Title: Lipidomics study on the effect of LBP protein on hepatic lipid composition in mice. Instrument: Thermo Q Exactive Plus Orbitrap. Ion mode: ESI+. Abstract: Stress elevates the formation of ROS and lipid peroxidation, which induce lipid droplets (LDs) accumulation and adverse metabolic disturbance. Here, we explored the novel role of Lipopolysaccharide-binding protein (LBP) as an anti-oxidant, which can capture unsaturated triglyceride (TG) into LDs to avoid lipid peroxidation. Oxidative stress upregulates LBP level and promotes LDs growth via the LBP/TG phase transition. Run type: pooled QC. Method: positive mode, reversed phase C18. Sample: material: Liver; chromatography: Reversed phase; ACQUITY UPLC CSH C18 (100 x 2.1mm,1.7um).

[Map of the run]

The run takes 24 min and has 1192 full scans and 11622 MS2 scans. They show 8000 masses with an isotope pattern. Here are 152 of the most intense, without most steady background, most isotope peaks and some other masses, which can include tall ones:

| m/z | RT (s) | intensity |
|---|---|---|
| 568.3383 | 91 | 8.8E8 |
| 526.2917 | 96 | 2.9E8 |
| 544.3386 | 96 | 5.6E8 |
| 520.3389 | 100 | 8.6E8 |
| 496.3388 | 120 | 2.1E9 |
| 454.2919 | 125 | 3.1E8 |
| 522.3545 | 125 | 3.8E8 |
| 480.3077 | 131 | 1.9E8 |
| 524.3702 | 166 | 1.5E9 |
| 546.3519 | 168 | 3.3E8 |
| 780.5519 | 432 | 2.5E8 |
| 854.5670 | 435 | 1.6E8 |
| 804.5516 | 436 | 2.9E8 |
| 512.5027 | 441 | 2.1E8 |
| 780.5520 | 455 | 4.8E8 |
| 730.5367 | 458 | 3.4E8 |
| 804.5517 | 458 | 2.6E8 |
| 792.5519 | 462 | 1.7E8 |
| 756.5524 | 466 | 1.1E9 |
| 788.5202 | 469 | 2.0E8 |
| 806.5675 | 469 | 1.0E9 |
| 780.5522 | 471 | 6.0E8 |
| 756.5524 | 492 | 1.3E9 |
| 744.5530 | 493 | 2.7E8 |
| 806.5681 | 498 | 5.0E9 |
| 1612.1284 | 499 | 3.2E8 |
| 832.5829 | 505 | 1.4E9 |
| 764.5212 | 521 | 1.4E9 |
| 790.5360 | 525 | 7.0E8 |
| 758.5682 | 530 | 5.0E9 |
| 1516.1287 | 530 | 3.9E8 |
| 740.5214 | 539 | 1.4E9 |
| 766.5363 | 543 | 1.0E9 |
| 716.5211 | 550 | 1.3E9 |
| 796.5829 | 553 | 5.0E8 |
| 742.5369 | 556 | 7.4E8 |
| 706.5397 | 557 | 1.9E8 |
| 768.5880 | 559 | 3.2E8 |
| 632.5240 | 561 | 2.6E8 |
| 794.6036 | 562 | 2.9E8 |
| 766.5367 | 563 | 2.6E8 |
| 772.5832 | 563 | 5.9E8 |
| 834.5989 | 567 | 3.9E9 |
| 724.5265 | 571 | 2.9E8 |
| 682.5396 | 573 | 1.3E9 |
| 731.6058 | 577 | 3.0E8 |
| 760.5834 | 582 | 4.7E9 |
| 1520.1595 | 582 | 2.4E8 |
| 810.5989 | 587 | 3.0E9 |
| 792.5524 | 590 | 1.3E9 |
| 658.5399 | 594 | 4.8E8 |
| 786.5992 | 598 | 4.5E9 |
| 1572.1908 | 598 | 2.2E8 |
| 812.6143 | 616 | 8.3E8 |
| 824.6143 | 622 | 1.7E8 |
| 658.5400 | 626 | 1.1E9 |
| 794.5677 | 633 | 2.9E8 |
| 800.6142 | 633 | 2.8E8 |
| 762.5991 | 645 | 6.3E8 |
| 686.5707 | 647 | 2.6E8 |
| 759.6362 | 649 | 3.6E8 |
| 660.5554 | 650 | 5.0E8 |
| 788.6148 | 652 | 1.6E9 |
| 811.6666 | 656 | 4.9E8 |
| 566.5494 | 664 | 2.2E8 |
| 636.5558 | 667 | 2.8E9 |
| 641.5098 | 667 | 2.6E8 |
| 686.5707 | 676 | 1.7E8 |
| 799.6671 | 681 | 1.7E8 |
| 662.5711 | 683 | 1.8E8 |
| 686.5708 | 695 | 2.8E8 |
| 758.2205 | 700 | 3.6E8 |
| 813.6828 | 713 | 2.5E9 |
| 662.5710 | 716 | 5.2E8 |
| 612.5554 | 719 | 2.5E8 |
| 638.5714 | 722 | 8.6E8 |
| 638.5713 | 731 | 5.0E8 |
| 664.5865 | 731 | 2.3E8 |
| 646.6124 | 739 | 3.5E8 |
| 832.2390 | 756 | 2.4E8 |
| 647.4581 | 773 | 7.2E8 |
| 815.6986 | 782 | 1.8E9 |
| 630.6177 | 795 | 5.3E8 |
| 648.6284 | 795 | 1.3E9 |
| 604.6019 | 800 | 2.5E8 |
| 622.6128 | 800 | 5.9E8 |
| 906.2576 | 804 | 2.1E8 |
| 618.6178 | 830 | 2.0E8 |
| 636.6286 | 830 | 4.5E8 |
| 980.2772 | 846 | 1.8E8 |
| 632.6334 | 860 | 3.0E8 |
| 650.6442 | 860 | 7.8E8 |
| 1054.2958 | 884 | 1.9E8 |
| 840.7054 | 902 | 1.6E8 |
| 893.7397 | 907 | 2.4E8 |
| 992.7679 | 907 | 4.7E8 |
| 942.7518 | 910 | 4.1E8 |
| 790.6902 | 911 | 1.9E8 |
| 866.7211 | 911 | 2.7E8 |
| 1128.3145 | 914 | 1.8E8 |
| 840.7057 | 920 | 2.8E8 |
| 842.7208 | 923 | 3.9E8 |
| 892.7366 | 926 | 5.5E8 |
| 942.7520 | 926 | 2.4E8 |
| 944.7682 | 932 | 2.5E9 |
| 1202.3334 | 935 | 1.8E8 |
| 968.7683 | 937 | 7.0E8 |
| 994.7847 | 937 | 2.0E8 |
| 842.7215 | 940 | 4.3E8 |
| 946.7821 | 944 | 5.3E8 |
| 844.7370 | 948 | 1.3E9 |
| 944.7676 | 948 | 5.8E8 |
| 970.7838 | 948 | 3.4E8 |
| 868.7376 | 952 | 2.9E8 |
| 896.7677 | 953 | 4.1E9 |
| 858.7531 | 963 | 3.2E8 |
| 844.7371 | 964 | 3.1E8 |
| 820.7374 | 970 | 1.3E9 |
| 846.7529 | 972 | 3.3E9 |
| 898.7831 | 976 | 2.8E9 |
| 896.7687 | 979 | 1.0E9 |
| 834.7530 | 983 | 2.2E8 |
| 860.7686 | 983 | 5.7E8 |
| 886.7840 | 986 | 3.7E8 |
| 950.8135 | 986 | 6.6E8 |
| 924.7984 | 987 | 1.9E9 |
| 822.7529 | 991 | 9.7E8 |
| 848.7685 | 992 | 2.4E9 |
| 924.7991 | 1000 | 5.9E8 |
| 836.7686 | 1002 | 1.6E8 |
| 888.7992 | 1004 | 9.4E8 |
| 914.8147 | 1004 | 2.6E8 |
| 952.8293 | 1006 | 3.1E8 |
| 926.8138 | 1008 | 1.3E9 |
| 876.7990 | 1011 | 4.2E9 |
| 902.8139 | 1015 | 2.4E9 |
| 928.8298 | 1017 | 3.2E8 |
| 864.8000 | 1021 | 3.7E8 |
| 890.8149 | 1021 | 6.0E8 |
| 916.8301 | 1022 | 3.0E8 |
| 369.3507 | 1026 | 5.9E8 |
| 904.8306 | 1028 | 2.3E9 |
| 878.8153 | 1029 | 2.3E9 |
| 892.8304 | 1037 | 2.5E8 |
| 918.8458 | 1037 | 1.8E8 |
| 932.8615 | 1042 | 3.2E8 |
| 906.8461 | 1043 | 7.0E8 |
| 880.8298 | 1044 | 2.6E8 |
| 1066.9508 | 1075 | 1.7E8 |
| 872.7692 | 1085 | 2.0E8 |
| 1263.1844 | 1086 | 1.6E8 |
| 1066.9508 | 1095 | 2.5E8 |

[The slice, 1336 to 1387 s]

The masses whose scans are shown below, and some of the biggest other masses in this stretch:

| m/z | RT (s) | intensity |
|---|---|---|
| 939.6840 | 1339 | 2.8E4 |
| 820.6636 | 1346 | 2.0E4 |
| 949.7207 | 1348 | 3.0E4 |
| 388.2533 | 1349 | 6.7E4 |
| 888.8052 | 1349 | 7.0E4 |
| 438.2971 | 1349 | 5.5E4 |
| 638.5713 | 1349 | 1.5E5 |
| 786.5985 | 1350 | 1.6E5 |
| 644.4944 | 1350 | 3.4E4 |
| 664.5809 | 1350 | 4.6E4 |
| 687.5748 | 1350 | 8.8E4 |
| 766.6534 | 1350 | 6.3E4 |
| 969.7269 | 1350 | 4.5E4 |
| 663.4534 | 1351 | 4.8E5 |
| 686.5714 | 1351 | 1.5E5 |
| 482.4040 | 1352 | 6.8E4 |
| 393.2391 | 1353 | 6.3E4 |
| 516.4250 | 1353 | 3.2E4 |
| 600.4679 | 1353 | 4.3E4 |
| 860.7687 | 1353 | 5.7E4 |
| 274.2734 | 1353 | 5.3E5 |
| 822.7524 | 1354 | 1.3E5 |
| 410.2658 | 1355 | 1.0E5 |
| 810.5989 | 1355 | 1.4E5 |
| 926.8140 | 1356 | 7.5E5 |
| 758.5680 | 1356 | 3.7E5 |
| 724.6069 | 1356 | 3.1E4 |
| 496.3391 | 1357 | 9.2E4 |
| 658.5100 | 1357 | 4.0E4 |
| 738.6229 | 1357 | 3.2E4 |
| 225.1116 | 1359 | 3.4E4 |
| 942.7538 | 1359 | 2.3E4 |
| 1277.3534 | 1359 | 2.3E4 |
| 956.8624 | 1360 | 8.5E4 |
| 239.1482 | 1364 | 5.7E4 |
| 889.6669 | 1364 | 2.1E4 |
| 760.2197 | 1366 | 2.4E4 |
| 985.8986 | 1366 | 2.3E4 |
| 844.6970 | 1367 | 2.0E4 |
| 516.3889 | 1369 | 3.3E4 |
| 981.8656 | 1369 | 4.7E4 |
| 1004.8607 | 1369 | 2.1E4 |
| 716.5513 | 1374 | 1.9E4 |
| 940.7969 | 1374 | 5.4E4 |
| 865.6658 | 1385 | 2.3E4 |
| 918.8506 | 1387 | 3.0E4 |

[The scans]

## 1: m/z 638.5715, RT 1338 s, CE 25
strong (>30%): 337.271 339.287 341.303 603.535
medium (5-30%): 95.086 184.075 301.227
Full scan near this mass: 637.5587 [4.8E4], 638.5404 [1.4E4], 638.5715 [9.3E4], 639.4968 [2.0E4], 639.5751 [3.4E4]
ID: Level 3: DG 36:2 | C39H72O5 | [M+NH4]+.
Assigned peaks: m/z 95.086 C7H11+; m/z 603.535 C39H71O4+ (H2O + NH3 lost)

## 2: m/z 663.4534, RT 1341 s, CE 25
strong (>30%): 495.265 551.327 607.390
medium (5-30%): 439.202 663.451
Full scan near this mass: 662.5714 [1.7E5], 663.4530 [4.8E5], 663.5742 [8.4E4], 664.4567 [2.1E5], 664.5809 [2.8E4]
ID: Tris(2,4-di-tert-butylphenyl)phosphate, C42H63O4P, [M+H]+, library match (level 2). SMILES CC(C)(C)c1ccc(OP(=O)(Oc2ccc(C(C)(C)C)cc2C(C)(C)C)Oc2ccc(C(C)(C)C)cc2C(C)(C)C)c(C(C)(C)C)c1. Compound class: Organic acids and derivatives > Organic phosphoric acids and derivatives.
Assigned peaks: m/z 495.265 C30H40O4P+; m/z 551.327 C34H48O4P+; m/z 607.390 C38H56O4P+ (C4H8 lost); m/z 663.451 C42H64O4P+ (precursor)

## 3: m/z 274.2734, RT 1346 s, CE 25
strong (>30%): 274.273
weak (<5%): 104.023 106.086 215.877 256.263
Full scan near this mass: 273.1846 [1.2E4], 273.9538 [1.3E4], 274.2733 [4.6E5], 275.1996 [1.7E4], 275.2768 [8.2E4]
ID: Composition C16H36NO2+; not identified further. Confidence 1.00.
Assigned peaks: m/z 106.086 C4H12NO2+; m/z 256.263 C16H34NO+ (H2O lost); m/z 274.273 C16H36NO2+ (precursor)

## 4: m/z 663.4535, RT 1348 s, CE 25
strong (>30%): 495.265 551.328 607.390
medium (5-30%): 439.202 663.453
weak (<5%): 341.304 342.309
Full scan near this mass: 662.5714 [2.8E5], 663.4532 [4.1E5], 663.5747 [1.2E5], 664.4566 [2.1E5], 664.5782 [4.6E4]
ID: Neutral formula C42H63O4P ([M+H]+); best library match Tris(2,4-di-tert-butylphenyl)phosphate, SMILES c1(OP(=O)(Oc2ccc(C(C)(C)C)cc2C(C)(C)C)Oc2ccc(C(C)(C)C)cc2C(C)(C)C)ccc(C(C)(C)C)cc1C(C)(C)C. (Organic acids and derivatives / Organic phosphoric acids and derivatives).
Assigned peaks: m/z 439.202 C26H32O4P+; m/z 495.265 C30H40O4P+; m/z 551.328 C34H48O4P+; m/z 607.390 C38H56O4P+ (C4H8 lost); m/z 663.453 C42H64O4P+ (precursor)

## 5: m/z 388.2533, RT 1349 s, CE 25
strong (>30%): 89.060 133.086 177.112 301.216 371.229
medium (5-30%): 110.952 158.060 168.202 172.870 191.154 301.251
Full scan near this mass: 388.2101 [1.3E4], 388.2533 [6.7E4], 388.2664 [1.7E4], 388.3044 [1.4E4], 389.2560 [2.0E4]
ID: Composition C16H38NO9+; not identified further. Confidence 0.98. Class: Organooxygen compounds.
Assigned peaks: m/z 89.060 C4H9O2+; m/z 133.086 C6H13O3+; m/z 158.060 C10H8NO+; m/z 177.112 C8H17O4+; m/z 371.229 C16H35O9+ (NH3 lost)

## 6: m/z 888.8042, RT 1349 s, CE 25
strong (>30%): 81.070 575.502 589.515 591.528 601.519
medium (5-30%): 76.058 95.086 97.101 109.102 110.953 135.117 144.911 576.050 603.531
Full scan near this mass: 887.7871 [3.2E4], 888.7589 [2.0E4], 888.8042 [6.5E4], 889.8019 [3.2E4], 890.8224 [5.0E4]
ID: [M+NH4]+ of TG 53:3, C56H102O6 (rule-based lipid annotation).
Assigned peaks: m/z 81.070 C6H9+; m/z 95.086 C7H11+; m/z 97.101 C7H13+; m/z 109.102 C8H13+; m/z 135.117 C10H15+; m/z 575.502 C37H67O4+; m/z 601.519 C39H69O4+

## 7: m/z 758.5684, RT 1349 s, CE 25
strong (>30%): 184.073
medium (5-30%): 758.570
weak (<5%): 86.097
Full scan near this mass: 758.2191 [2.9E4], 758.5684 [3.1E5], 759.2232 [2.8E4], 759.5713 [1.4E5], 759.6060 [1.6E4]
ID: [M+H]+ of PC 34:2, C42H80NO8P. Confidence 0.99.
Assigned peaks: m/z 184.073 C5H15NO4P+; m/z 758.570 C42H81NO8P+ (precursor)

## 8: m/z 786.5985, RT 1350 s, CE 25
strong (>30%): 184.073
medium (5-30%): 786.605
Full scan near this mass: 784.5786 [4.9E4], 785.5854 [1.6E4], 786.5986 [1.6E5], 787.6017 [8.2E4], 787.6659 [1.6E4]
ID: [M+H]+ of PC 36:2, C44H84NO8P (rule-based lipid annotation).
Assigned peaks: m/z 184.073 C5H15NO4P+; m/z 786.605 C44H85NO8P+ (precursor)

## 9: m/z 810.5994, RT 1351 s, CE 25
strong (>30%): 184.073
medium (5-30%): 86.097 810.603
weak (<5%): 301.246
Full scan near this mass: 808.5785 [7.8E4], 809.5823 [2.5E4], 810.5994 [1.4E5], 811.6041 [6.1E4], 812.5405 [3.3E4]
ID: PC 38:4, C46H84NO8P, [M+H]+; phosphatidylcholine by its class-specific fragments.
Assigned peaks: m/z 86.097 C5H12N+; m/z 184.073 C5H15NO4P+; m/z 810.603 C46H85NO8P+ (precursor)

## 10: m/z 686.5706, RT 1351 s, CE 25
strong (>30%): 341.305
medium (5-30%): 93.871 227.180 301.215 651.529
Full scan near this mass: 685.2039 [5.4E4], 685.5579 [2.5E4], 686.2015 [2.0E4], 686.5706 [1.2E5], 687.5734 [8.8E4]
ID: Tentative composition C43H76NO5+.
Assigned peaks: m/z 227.180 C17H23+; m/z 341.305 C21H41O3+

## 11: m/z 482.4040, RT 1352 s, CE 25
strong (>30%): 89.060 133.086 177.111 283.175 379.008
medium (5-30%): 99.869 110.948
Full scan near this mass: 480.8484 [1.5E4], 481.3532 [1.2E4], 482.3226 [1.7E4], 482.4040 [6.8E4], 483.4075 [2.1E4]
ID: C25H56NO7+; most likely C25H52O7 as [M+NH4]+. No structure assigned. Confidence 0.91. Class: Organooxygen compounds.
Ranked candidates for C25H52O7 [M+NH4]+: CCCCCCCCCCCCCOCCOCCOCCOCCOCCOCCO 0.28; CCCCCCCCCCCC(C)OCCOCCOCCOCCOCCOCCO (in silico) 0.06; not listed 0.66
Assigned peaks: m/z 283.175 C12H27O7+

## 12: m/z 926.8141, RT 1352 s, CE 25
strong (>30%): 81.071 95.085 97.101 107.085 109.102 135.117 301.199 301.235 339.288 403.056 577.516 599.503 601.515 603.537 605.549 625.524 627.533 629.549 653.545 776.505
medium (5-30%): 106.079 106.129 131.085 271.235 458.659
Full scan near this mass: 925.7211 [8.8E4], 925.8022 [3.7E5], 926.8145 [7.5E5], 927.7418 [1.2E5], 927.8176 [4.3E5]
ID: [M+NH4]+ of TG 56:5, C59H104O6 (rule-based lipid annotation).
Assigned peaks: m/z 81.071 C6H9+; m/z 95.085 C7H11+; m/z 97.101 C7H13+; m/z 106.079 C8H10+•; m/z 107.085 C8H11+; m/z 109.102 C8H13+; m/z 131.085 C10H11+; m/z 135.117 C10H15+; m/z 599.503 C39H67O4+; m/z 603.537 C39H71O4+; m/z 605.549 C39H73O4+; m/z 627.533 C41H71O4+; m/z 629.549 C41H73O4+

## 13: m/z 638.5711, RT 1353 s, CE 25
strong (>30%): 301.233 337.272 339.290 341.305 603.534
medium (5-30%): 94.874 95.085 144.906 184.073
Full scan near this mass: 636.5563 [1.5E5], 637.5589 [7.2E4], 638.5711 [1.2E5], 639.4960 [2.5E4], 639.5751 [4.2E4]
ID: [M+NH4]+ of DG 36:2, C39H72O5 (rule-based lipid annotation).
Assigned peaks: m/z 95.085 C7H11+; m/z 339.290 C21H39O3+; m/z 341.305 C21H41O3+; m/z 603.534 C39H71O4+ (H2O + NH3 lost)

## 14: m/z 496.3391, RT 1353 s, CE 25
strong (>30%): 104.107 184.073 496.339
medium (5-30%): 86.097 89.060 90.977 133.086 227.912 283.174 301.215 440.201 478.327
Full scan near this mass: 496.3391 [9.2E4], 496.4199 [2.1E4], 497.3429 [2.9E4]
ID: [M+H]+ of LPC 16:0, C24H50NO7P (rule-based lipid annotation).
Assigned peaks: m/z 86.097 C5H12N+; m/z 104.107 C5H14NO+; m/z 184.073 C5H15NO4P+; m/z 496.339 C24H51NO7P+ (precursor)

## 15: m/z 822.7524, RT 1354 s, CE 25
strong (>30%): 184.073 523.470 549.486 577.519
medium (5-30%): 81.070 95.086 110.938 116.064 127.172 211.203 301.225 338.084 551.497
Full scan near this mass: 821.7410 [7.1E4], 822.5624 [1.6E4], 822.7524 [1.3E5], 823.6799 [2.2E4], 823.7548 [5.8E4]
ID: [M+NH4]+ of TG 48:1, C51H96O6 (rule-based lipid annotation).
Assigned peaks: m/z 81.070 C6H9+; m/z 95.086 C7H11+; m/z 577.519 C37H69O4+

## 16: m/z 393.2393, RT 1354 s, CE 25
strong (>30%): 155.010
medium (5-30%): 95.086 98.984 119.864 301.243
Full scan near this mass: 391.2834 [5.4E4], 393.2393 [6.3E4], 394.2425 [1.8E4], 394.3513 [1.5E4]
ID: Composition C19H38O6P+; not identified further. Confidence 0.92.
Assigned peaks: m/z 95.086 C7H11+; m/z 98.984 H4O4P+; m/z 155.010 C3H8O5P+

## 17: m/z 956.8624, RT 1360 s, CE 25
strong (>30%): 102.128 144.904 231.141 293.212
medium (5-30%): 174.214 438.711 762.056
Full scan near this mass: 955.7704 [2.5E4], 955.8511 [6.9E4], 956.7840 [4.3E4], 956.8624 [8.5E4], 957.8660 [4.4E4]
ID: Tentative composition C61H114NO6+.

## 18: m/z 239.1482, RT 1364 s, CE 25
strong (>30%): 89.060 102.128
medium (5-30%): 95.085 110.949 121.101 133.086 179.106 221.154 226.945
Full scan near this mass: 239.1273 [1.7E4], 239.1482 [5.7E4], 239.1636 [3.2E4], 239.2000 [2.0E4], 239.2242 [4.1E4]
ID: Tentative composition C10H23O6+. Some main peaks are unassigned, so the spectrum may be mixed. The spectrum may be mixed.

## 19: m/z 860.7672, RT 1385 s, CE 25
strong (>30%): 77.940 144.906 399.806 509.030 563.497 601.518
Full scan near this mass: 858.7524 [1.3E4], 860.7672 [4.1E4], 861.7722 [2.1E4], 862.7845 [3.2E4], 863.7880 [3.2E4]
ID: Tentative composition C54H102NO6+. Some main peaks are unassigned, so the spectrum may be mixed.

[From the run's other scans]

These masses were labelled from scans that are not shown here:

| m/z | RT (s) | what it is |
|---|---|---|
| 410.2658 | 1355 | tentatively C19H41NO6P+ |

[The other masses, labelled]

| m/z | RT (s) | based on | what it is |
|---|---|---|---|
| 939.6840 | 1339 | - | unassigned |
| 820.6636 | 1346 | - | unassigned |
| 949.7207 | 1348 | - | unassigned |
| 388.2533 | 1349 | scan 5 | C16H38NO9+ |
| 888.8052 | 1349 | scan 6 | TG 53:3, C56H102O6 [M+NH4]+ |
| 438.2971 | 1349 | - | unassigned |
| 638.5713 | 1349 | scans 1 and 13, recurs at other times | DG 36:2, C39H72O5 [M+NH4]+ (perhaps background, or a peak's tail) |
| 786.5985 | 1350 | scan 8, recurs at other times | PC 36:2, C44H84NO8P [M+H]+ (perhaps background, or a peak's tail) |
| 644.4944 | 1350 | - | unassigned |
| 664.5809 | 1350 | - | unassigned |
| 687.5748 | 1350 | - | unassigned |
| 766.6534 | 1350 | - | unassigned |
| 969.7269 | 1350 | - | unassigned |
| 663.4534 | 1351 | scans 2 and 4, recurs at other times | putatively Tris(2,4-di-tert-butylphenyl)phosphate, C42H63O4P [M+H]+, usually a lab contaminant (perhaps background, or a peak's tail) |
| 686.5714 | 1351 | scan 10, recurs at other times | tentatively C43H76NO5+ (perhaps background, or a peak's tail) |
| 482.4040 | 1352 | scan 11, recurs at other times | probably C25H52O7 [M+NH4]+ (perhaps background, or a peak's tail) |
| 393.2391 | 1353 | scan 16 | C19H38O6P+ |
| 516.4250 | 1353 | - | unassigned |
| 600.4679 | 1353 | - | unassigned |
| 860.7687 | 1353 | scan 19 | tentatively C54H102NO6+ (the spectrum may be mixed) |
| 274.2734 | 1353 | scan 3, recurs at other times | C16H36NO2+ (perhaps background, or a peak's tail) |
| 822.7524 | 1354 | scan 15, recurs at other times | TG 48:1, C51H96O6 [M+NH4]+ (perhaps background, or a peak's tail) |
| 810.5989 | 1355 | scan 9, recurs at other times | PC 38:4, C46H84NO8P [M+H]+ (perhaps background, or a peak's tail) |
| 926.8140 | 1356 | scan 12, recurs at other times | TG 56:5, C59H104O6 [M+NH4]+ (perhaps background, or a peak's tail) |
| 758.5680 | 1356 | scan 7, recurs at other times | PC 34:2, C42H80NO8P [M+H]+ (perhaps background, or a peak's tail) |
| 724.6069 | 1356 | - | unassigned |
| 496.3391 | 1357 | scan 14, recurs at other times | LPC 16:0, C24H50NO7P [M+H]+ (perhaps background, or a peak's tail) |
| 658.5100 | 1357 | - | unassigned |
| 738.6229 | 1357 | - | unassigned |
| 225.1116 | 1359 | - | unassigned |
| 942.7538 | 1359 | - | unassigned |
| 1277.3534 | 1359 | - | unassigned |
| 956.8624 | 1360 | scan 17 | tentatively C61H114NO6+ |
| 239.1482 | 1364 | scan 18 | tentatively C10H23O6+ (the spectrum may be mixed) |
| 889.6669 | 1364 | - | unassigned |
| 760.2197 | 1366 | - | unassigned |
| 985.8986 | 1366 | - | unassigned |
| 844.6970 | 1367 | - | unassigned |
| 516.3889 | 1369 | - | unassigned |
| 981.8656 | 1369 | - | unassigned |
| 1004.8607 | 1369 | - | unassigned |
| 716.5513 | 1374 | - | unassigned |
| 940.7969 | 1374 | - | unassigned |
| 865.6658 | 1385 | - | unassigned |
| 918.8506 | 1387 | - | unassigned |